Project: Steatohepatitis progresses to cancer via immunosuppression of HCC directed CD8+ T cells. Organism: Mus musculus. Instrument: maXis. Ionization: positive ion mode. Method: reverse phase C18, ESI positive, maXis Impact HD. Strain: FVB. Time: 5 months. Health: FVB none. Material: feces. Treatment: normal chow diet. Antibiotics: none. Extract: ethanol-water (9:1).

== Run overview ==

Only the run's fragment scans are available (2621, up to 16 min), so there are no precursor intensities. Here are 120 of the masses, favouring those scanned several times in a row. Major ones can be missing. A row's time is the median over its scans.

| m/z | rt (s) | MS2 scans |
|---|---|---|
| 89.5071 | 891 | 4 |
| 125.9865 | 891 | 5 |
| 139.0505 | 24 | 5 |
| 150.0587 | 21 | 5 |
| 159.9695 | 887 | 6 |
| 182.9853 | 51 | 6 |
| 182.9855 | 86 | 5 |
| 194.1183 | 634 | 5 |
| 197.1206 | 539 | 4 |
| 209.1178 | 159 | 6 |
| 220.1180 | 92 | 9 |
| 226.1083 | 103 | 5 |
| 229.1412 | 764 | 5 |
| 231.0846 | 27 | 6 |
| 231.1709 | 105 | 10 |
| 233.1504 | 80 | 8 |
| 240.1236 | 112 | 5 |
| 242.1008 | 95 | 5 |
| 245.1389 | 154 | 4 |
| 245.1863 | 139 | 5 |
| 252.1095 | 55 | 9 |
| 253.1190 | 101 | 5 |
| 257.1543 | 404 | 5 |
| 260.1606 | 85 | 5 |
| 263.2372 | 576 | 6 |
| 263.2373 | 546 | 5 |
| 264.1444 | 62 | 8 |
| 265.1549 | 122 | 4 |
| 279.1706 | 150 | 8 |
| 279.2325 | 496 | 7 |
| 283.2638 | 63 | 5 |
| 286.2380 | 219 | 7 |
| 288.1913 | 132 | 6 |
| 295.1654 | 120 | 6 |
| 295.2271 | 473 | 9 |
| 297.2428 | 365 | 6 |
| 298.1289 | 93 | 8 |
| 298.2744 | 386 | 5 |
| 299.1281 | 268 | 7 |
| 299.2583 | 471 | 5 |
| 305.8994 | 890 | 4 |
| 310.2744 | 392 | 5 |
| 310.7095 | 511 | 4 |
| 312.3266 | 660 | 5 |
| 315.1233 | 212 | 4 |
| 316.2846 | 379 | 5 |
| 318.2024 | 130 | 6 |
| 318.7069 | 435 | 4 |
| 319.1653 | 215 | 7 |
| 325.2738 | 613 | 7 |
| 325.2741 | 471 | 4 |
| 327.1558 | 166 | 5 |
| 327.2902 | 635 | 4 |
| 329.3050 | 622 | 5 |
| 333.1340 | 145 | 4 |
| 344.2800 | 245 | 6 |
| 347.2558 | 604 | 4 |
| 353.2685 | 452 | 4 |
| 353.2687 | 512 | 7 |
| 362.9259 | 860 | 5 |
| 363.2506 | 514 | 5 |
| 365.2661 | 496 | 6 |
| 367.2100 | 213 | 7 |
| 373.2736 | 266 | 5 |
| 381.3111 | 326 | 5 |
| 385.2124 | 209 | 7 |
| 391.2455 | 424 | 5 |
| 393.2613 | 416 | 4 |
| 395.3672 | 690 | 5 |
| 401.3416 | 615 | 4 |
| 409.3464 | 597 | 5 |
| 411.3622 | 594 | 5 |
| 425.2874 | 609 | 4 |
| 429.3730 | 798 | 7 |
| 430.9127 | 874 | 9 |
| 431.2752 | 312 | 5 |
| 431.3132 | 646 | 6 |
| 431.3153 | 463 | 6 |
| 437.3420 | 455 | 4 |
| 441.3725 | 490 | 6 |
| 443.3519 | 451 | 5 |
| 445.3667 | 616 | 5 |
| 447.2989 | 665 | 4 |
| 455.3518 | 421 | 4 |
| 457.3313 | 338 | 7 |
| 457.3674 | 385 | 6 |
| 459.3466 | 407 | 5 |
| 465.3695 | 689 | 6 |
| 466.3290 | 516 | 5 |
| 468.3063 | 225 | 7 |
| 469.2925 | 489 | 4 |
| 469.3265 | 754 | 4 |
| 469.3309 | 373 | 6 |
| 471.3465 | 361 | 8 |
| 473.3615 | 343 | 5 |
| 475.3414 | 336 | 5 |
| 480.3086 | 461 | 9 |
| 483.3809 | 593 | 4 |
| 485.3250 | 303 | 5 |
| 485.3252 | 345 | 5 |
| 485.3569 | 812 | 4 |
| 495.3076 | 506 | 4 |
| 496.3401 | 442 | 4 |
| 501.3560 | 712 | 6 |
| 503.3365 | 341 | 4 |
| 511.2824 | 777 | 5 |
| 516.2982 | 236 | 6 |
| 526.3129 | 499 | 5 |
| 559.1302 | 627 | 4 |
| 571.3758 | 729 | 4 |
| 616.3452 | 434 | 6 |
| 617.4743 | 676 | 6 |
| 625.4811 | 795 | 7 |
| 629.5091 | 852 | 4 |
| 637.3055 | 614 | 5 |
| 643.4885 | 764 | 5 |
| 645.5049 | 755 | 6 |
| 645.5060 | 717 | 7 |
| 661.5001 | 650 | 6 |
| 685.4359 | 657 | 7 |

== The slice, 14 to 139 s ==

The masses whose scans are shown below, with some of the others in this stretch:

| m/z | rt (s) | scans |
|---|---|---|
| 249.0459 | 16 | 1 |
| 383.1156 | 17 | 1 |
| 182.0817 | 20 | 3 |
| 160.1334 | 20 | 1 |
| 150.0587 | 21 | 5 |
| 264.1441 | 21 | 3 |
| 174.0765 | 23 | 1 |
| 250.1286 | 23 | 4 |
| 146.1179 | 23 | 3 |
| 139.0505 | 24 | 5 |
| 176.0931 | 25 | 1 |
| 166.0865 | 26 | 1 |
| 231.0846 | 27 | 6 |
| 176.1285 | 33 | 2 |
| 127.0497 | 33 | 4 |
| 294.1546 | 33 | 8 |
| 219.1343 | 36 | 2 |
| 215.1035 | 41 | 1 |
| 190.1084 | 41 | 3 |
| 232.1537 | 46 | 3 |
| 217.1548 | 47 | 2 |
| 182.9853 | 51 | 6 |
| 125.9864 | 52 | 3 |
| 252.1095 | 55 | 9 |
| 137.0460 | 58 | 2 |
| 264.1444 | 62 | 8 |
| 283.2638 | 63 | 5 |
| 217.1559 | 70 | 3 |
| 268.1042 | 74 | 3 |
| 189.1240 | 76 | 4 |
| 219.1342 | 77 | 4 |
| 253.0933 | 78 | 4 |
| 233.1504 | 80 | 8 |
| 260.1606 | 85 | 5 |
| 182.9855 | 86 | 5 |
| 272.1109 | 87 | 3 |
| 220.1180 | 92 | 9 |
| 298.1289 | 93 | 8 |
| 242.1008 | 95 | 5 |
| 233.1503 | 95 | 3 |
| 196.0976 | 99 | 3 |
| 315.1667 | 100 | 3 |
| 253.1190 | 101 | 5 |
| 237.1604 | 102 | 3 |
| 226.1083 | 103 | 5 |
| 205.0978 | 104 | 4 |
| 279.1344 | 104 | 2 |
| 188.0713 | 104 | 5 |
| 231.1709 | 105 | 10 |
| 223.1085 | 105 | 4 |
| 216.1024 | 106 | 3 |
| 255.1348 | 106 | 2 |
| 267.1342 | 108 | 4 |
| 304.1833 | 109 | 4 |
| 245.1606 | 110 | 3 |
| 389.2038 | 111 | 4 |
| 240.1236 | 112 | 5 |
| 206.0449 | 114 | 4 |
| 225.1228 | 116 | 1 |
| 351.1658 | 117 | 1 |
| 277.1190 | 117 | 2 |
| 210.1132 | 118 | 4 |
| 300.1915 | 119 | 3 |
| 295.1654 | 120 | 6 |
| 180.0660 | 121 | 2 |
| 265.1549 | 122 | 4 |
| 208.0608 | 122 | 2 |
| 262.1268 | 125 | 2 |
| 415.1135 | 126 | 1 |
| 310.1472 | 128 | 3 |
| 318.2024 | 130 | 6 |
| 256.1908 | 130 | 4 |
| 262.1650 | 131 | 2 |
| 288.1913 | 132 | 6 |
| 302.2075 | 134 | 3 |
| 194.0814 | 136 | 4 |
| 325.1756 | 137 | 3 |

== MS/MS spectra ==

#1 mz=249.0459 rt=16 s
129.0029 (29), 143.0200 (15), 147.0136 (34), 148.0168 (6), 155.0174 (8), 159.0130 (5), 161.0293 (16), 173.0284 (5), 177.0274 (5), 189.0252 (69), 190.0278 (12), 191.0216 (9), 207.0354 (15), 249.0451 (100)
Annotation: Losses from the precursor: C2H2O to 207.0354, C2H4O2 to 189.0252. No confident formula. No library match.

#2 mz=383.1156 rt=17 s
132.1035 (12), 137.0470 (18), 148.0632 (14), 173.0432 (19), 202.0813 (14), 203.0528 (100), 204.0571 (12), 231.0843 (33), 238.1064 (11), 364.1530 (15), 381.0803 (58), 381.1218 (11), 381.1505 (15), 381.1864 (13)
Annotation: The ion is C12H24NaO12+. This scan alone may not settle the call.

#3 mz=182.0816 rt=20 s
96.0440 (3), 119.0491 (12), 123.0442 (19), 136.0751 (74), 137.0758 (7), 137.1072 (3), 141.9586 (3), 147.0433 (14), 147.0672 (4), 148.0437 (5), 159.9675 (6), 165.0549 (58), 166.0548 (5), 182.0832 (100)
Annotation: Losses from the precursor: NH3 to 165.0549, CH2O2 to 136.0751. Ranked ion formulas (unconfirmed): C9H12NO3+ 0.92. Top candidate: [M+H]+ of C9H11NO3. Under C9H12NO3+: fragment formulas: 165.0549 C9H9O3+, 147.0433 C9H7O2+, 136.0751 C8H10NO+, 123.0442 C7H7O2+, 119.0491 C8H7O+, 96.0440 C5H6NO+. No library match.

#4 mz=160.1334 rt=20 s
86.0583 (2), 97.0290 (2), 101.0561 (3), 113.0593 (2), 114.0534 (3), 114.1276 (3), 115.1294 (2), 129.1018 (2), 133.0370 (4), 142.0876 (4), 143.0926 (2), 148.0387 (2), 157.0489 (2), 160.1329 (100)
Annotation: Tentative composition C8H18NO2+.

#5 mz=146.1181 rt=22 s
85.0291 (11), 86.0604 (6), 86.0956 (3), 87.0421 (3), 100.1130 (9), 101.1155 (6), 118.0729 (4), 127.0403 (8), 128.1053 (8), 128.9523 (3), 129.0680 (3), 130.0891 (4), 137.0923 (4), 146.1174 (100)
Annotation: The ion is C7H16NO2+. This scan alone may not settle the call.

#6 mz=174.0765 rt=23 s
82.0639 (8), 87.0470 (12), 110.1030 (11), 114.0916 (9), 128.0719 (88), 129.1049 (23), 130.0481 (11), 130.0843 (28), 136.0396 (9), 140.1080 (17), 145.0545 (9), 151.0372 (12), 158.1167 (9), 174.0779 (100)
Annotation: Losses from the precursor: CH2O2 to 128.0719. Fragments with one fitting formula: 114.0916 C6H12NO+. No confident formula. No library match.

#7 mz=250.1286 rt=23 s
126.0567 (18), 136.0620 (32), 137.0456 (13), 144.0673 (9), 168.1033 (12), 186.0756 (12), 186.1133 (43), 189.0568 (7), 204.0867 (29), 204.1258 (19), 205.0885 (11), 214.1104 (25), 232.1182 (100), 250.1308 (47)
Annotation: Tentative composition C10H20NO6+. This scan alone may not settle the call. Estimated probability 0.76.
Assigned peaks: m/z 250.1308 C10H20NO6+ (precursor) | m/z 232.1182 C10H18NO5+ | m/z 204.0867 C8H14NO5+ | m/z 186.1133 C9H16NO3+ | m/z 186.0756 C8H12NO4+ | m/z 137.0456 C4H9O5+

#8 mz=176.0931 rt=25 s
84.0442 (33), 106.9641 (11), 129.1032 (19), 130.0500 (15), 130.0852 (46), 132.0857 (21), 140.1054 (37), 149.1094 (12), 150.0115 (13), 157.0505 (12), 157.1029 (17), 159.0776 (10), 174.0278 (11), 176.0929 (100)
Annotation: Fragments with one fitting formula: 130.0500 C5H8NO3+, 84.0442 C4H6NO+. No confident formula. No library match.

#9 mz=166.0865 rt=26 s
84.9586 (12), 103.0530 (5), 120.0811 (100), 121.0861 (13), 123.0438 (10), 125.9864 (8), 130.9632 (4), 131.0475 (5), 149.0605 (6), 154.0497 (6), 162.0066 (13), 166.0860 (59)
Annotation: Likely formula C9H11NO2 ([M+H]+, ion C9H12NO2+). This scan alone may not settle the call. Estimated probability 0.89.
Assigned peaks: m/z 166.0860 C9H12NO2+ (precursor) | m/z 149.0605 C9H9O2+ | m/z 123.0438 C7H7O2+ | m/z 120.0811 C8H10N+
Candidates, with the chance of each: Phenylalanine, NC(Cc1ccccc1)C(=O)O as [M+H]+, p=0.20 | Cinnamic acid, O=C(O)C=Cc1ccccc1 as [M+NH4]+, p=0.06 | something else, p=0.74

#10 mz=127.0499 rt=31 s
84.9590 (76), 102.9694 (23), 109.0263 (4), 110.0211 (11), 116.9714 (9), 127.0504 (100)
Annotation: Tentative composition C5H7N2O2+. This scan alone may not settle the call.

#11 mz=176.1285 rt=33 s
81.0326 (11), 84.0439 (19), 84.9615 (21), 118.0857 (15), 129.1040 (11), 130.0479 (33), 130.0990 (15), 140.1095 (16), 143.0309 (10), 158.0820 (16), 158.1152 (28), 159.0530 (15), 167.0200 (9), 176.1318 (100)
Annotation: Fragments with one fitting formula: 118.0857 C5H12NO2+. No confident formula. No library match.

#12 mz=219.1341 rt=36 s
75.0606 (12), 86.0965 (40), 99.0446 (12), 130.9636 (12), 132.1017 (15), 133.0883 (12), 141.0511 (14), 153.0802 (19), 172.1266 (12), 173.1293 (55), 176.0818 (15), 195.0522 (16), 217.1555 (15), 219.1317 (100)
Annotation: Losses from the precursor: CH2O2 to 173.1293. Fragments with one fitting formula: 99.0446 C5H7O2+, 86.0965 C5H12N+. No confident formula. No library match.

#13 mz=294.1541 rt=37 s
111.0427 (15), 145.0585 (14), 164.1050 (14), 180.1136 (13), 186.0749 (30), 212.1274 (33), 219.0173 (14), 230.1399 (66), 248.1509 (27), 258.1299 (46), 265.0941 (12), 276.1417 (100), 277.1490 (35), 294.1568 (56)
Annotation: The ion is C12H24NO7+.

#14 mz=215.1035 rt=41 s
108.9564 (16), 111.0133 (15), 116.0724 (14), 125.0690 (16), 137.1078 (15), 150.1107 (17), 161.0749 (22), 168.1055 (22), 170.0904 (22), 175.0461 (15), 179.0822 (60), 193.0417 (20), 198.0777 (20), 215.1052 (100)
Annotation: Losses from the precursor: NH3 to 198.0777, 2 H2O to 179.0822. Fragments with one fitting formula: 137.1078 C8H13N2+. No confident formula. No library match.

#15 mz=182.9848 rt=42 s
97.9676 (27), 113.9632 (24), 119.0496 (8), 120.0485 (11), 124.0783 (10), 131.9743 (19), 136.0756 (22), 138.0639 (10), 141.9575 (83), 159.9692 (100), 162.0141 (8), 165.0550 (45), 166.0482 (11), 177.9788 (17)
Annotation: Likely inorganic or metal-containing ion. Estimated probability 0.80.

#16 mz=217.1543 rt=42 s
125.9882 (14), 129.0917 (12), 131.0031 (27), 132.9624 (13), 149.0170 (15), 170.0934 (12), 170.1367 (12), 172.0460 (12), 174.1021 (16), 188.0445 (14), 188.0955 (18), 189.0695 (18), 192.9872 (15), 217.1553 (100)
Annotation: Tentative composition C10H21N2O3+. This scan alone may not settle the call. Some main peaks are unassigned, so the spectrum may be mixed.

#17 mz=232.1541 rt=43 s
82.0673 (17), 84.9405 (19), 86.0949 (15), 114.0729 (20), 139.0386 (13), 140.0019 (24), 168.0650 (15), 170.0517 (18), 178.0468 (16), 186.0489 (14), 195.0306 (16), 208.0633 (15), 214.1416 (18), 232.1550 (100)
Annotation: Tentative composition C11H22NO4+. Some main peaks are unassigned, so the spectrum may be mixed.

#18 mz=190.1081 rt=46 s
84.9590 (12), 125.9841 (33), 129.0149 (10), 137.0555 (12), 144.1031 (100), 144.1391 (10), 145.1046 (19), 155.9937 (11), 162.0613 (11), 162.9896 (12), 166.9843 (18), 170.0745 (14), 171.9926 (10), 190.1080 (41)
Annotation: The ion is C8H16NO4+. This scan alone may not settle the call.

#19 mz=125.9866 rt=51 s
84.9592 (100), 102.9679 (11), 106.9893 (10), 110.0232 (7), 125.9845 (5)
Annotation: Likely calcium adduct ion: CaC3H4NO2+. Estimated probability 0.63.

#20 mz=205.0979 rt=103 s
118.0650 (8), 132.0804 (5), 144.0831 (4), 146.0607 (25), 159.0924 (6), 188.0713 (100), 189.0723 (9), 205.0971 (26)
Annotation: Tryptophan, C11H12N2O2, [M+H]+, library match (level 2). SMILES NC(Cc1c[nH]c2ccccc12)C(=O)O Could also be O=C(O)CNCc1c[nH]c2ccccc12. Belongs to Organoheterocyclic compounds > Indoles and derivatives.
Assigned peaks: m/z 205.0971 C11H13N2O2+ (precursor) | m/z 188.0713 C11H10NO2+ | m/z 159.0924 C10H11N2+ | m/z 146.0607 C9H8NO+ | m/z 132.0804 C9H10N+ | m/z 118.0650 C8H8N+

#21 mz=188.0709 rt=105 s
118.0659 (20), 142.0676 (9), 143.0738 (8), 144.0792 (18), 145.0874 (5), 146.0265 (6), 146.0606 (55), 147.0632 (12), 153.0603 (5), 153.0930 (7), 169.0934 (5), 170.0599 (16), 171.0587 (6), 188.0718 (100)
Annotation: Appears at about the same time as scan 20, and together they fit one molecule, C11H12N2O2, as [M+H]+ there and [M+H-NH3]+ here. So this ion is probably C11H10NO2+.
Assigned peaks: m/z 188.0718 C11H10NO2+ (precursor) | m/z 170.0599 C11H8NO+ | m/z 146.0606 C9H8NO+ | m/z 143.0738 C10H9N+• | m/z 118.0659 C8H8N+

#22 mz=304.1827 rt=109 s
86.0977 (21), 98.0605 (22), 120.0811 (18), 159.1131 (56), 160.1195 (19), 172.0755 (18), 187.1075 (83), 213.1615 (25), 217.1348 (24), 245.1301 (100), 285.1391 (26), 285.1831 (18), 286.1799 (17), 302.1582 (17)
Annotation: Fragments with one fitting formula: 120.0811 C8H10N+, 98.0605 C5H8NO+. No confident formula. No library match.

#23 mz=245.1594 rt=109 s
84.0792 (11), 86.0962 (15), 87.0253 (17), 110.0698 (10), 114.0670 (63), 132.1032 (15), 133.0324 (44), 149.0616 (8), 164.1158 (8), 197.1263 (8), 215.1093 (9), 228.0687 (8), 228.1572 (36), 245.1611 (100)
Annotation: Fragments with one fitting formula: 86.0962 C5H12N+. No confident formula. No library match.

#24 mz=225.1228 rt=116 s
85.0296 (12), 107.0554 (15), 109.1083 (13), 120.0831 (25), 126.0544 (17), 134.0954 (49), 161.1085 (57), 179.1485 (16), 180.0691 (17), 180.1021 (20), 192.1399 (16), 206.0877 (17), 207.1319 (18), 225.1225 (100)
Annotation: Tentative composition C11H17N2O3+. This scan alone may not settle the call.

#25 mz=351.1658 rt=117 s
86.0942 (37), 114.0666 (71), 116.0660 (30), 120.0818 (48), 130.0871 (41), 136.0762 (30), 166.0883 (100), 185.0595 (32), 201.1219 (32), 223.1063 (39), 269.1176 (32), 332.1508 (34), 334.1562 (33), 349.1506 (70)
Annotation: Tentative composition C16H23N4O5+. This scan alone may not settle the call.

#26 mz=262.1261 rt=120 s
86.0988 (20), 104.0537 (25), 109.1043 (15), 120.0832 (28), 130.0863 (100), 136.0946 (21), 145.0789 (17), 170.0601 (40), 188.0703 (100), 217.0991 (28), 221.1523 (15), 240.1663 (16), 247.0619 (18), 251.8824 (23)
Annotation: No confident formula. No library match.

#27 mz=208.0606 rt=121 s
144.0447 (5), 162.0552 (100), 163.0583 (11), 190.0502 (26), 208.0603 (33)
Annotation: Likely formula C10H9NO4 ([M+H]+, ion C10H10NO4+). Estimated probability 0.98.
Assigned peaks: m/z 208.0603 C10H10NO4+ (precursor) | m/z 190.0502 C10H8NO3+ | m/z 162.0552 C9H8NO2+ | m/z 144.0447 C9H6NO+
Candidates for C10H9NO4 [M+H]+, with the chance of each: 2-(6-hydroxy-2-oxo-1,3-dihydroindol-3-yl)acetic acid, O=C(O)CC1C(=O)Nc2cc(O)ccc21, p=0.08 | 2-(7-hydroxy-2-oxo-1,3-dihydroindol-3-yl)acetic acid, O=C(O)CC1C(=O)Nc2c(O)cccc21, p=0.07 | 2-(5-hydroxy-2-oxo-1,3-dihydroindol-3-yl)acetic acid, O=C(O)CC1C(=O)Nc2ccc(O)cc21 (in silico), p=0.05 | something else, p=0.80

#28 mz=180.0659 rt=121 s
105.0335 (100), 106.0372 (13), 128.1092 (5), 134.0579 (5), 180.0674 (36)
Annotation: Tentative composition C9H10NO3+. This ion alone may not settle the call. Estimated probability 0.85.
Assigned peaks: m/z 180.0674 C9H10NO3+ (precursor) | m/z 105.0335 C7H5O+

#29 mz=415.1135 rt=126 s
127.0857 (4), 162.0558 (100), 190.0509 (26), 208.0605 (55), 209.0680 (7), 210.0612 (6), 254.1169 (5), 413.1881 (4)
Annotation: Appears at about the same time as scan 27, and the two masses fit one molecule, C10H9NO4, as [M+H]+ there and [2M+H]+ here. The ion is then C20H19N2O8+.
Assigned peaks: m/z 254.1169 C16H16NO2+ | m/z 210.0612 C6H12NO7+ | m/z 208.0605 C10H10NO4+ | m/z 190.0509 C10H8NO3+ | m/z 162.0558 C9H8NO2+

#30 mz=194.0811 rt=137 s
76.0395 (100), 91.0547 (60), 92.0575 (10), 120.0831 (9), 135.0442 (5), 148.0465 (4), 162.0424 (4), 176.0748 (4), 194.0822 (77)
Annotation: [M+H]+ of C10H11NO3; best candidate, uncertain: Phenylacetylglycine, O=C(O)CNC(=O)Cc1ccccc1. This scan alone may not settle the call. Estimated probability 0.54.
Assigned peaks: m/z 194.0822 C10H12NO3+ (precursor) | m/z 135.0442 C8H7O2+ | m/z 91.0547 C7H7+ | m/z 76.0395 C2H6NO2+
Candidates for C10H11NO3 [M+H]+, with the chance of each: Phenylacetylglycine, O=C(O)CNC(=O)Cc1ccccc1, p=0.54 | something else, p=0.46

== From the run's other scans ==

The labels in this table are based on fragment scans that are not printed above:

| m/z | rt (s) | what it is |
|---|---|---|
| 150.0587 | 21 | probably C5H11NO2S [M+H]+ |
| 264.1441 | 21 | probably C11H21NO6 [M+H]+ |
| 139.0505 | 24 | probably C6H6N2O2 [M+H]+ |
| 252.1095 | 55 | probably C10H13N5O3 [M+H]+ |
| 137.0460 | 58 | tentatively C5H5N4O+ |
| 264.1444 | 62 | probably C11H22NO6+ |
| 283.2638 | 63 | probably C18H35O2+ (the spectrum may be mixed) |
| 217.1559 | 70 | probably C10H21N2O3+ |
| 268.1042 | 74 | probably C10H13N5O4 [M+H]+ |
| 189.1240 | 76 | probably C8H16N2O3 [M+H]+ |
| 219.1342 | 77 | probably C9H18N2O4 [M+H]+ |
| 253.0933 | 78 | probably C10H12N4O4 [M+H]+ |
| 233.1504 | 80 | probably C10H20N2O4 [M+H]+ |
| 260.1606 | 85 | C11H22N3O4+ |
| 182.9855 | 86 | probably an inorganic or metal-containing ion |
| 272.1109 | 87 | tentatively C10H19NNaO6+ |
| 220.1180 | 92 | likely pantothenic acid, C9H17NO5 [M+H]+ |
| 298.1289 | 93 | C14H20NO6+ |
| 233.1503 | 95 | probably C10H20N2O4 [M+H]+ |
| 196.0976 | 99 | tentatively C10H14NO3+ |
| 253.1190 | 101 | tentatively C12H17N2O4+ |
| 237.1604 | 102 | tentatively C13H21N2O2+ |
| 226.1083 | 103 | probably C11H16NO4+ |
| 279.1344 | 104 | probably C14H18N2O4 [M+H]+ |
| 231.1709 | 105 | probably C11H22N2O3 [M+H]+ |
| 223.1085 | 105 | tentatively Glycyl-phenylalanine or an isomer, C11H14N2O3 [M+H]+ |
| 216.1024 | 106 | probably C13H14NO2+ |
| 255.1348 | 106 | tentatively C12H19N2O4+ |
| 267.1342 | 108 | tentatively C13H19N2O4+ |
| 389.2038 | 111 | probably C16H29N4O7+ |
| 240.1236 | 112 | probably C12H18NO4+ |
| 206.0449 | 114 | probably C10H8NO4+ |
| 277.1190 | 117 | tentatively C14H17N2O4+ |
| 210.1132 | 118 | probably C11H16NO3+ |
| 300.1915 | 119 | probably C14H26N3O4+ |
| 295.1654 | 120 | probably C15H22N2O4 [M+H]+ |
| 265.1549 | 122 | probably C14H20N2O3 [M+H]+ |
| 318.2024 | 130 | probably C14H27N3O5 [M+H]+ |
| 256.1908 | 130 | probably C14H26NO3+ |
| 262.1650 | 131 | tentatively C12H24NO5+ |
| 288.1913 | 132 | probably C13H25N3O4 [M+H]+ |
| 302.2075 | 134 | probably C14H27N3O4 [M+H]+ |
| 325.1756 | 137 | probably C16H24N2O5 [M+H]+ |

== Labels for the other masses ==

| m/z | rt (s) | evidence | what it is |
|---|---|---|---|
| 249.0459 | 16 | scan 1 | no label |
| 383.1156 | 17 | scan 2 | probably C12H24NaO12+ |
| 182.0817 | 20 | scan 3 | no label |
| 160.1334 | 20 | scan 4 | tentatively C8H18NO2+ |
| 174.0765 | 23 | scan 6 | no label |
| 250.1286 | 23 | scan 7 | tentatively C10H20NO6+ |
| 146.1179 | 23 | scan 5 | probably C7H16NO2+ |
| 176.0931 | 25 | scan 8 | no label |
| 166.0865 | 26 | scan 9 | probably C9H11NO2 [M+H]+ |
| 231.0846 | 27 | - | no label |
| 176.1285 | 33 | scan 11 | no label |
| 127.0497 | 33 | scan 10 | tentatively C5H7N2O2+ |
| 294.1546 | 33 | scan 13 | probably C12H24NO7+ |
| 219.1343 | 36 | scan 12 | no label |
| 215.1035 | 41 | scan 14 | no label |
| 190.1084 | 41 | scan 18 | probably C8H16NO4+ |
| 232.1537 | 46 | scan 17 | tentatively C11H22NO4+ (the spectrum may be mixed) |
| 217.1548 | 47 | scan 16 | tentatively C10H21N2O3+ (the spectrum may be mixed) |
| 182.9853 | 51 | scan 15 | probably an inorganic or metal-containing ion |
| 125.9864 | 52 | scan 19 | probably a calcium adduct ion |
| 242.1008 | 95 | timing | probably [M+Na]+ of the molecule that gives 220.1180 (likely pantothenic acid) |
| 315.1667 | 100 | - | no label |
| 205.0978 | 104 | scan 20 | putatively Tryptophan or an isomer, C11H12N2O2 [M+H]+ |
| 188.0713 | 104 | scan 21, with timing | probably [M+H-NH3]+ of the molecule that gives 205.0978 (putatively Tryptophan or an isomer) |
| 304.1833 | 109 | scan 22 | no label |
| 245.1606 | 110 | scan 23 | no label |
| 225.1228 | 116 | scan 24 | tentatively C11H17N2O3+ |
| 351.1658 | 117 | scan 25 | tentatively C16H23N4O5+ |
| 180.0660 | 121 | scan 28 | tentatively C9H10NO3+ |
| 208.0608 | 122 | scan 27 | probably C10H9NO4 [M+H]+ |
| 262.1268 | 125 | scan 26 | no label |
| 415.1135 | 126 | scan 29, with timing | probably [2M+H]+ of the molecule that gives 208.0608 (C10H9NO4) |
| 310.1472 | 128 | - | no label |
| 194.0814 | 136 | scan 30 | tentatively Phenylacetylglycine, C10H11NO3 [M+H]+ |

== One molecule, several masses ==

- At 92 s, 2 masses probably come from one molecule, likely pantothenic acid (C9H17NO5): 220.1180 [M+H]+ and 242.1008 [M+Na]+.
- At 104 s, 2 masses probably come from one molecule, putatively Tryptophan or an isomer (C11H12N2O2): 205.0978 [M+H]+ and 188.0713 [M+H-NH3]+.
- At 122 s, 2 masses probably come from one molecule, C10H9NO4: 208.0608 [M+H]+ and 415.1135 [2M+H]+.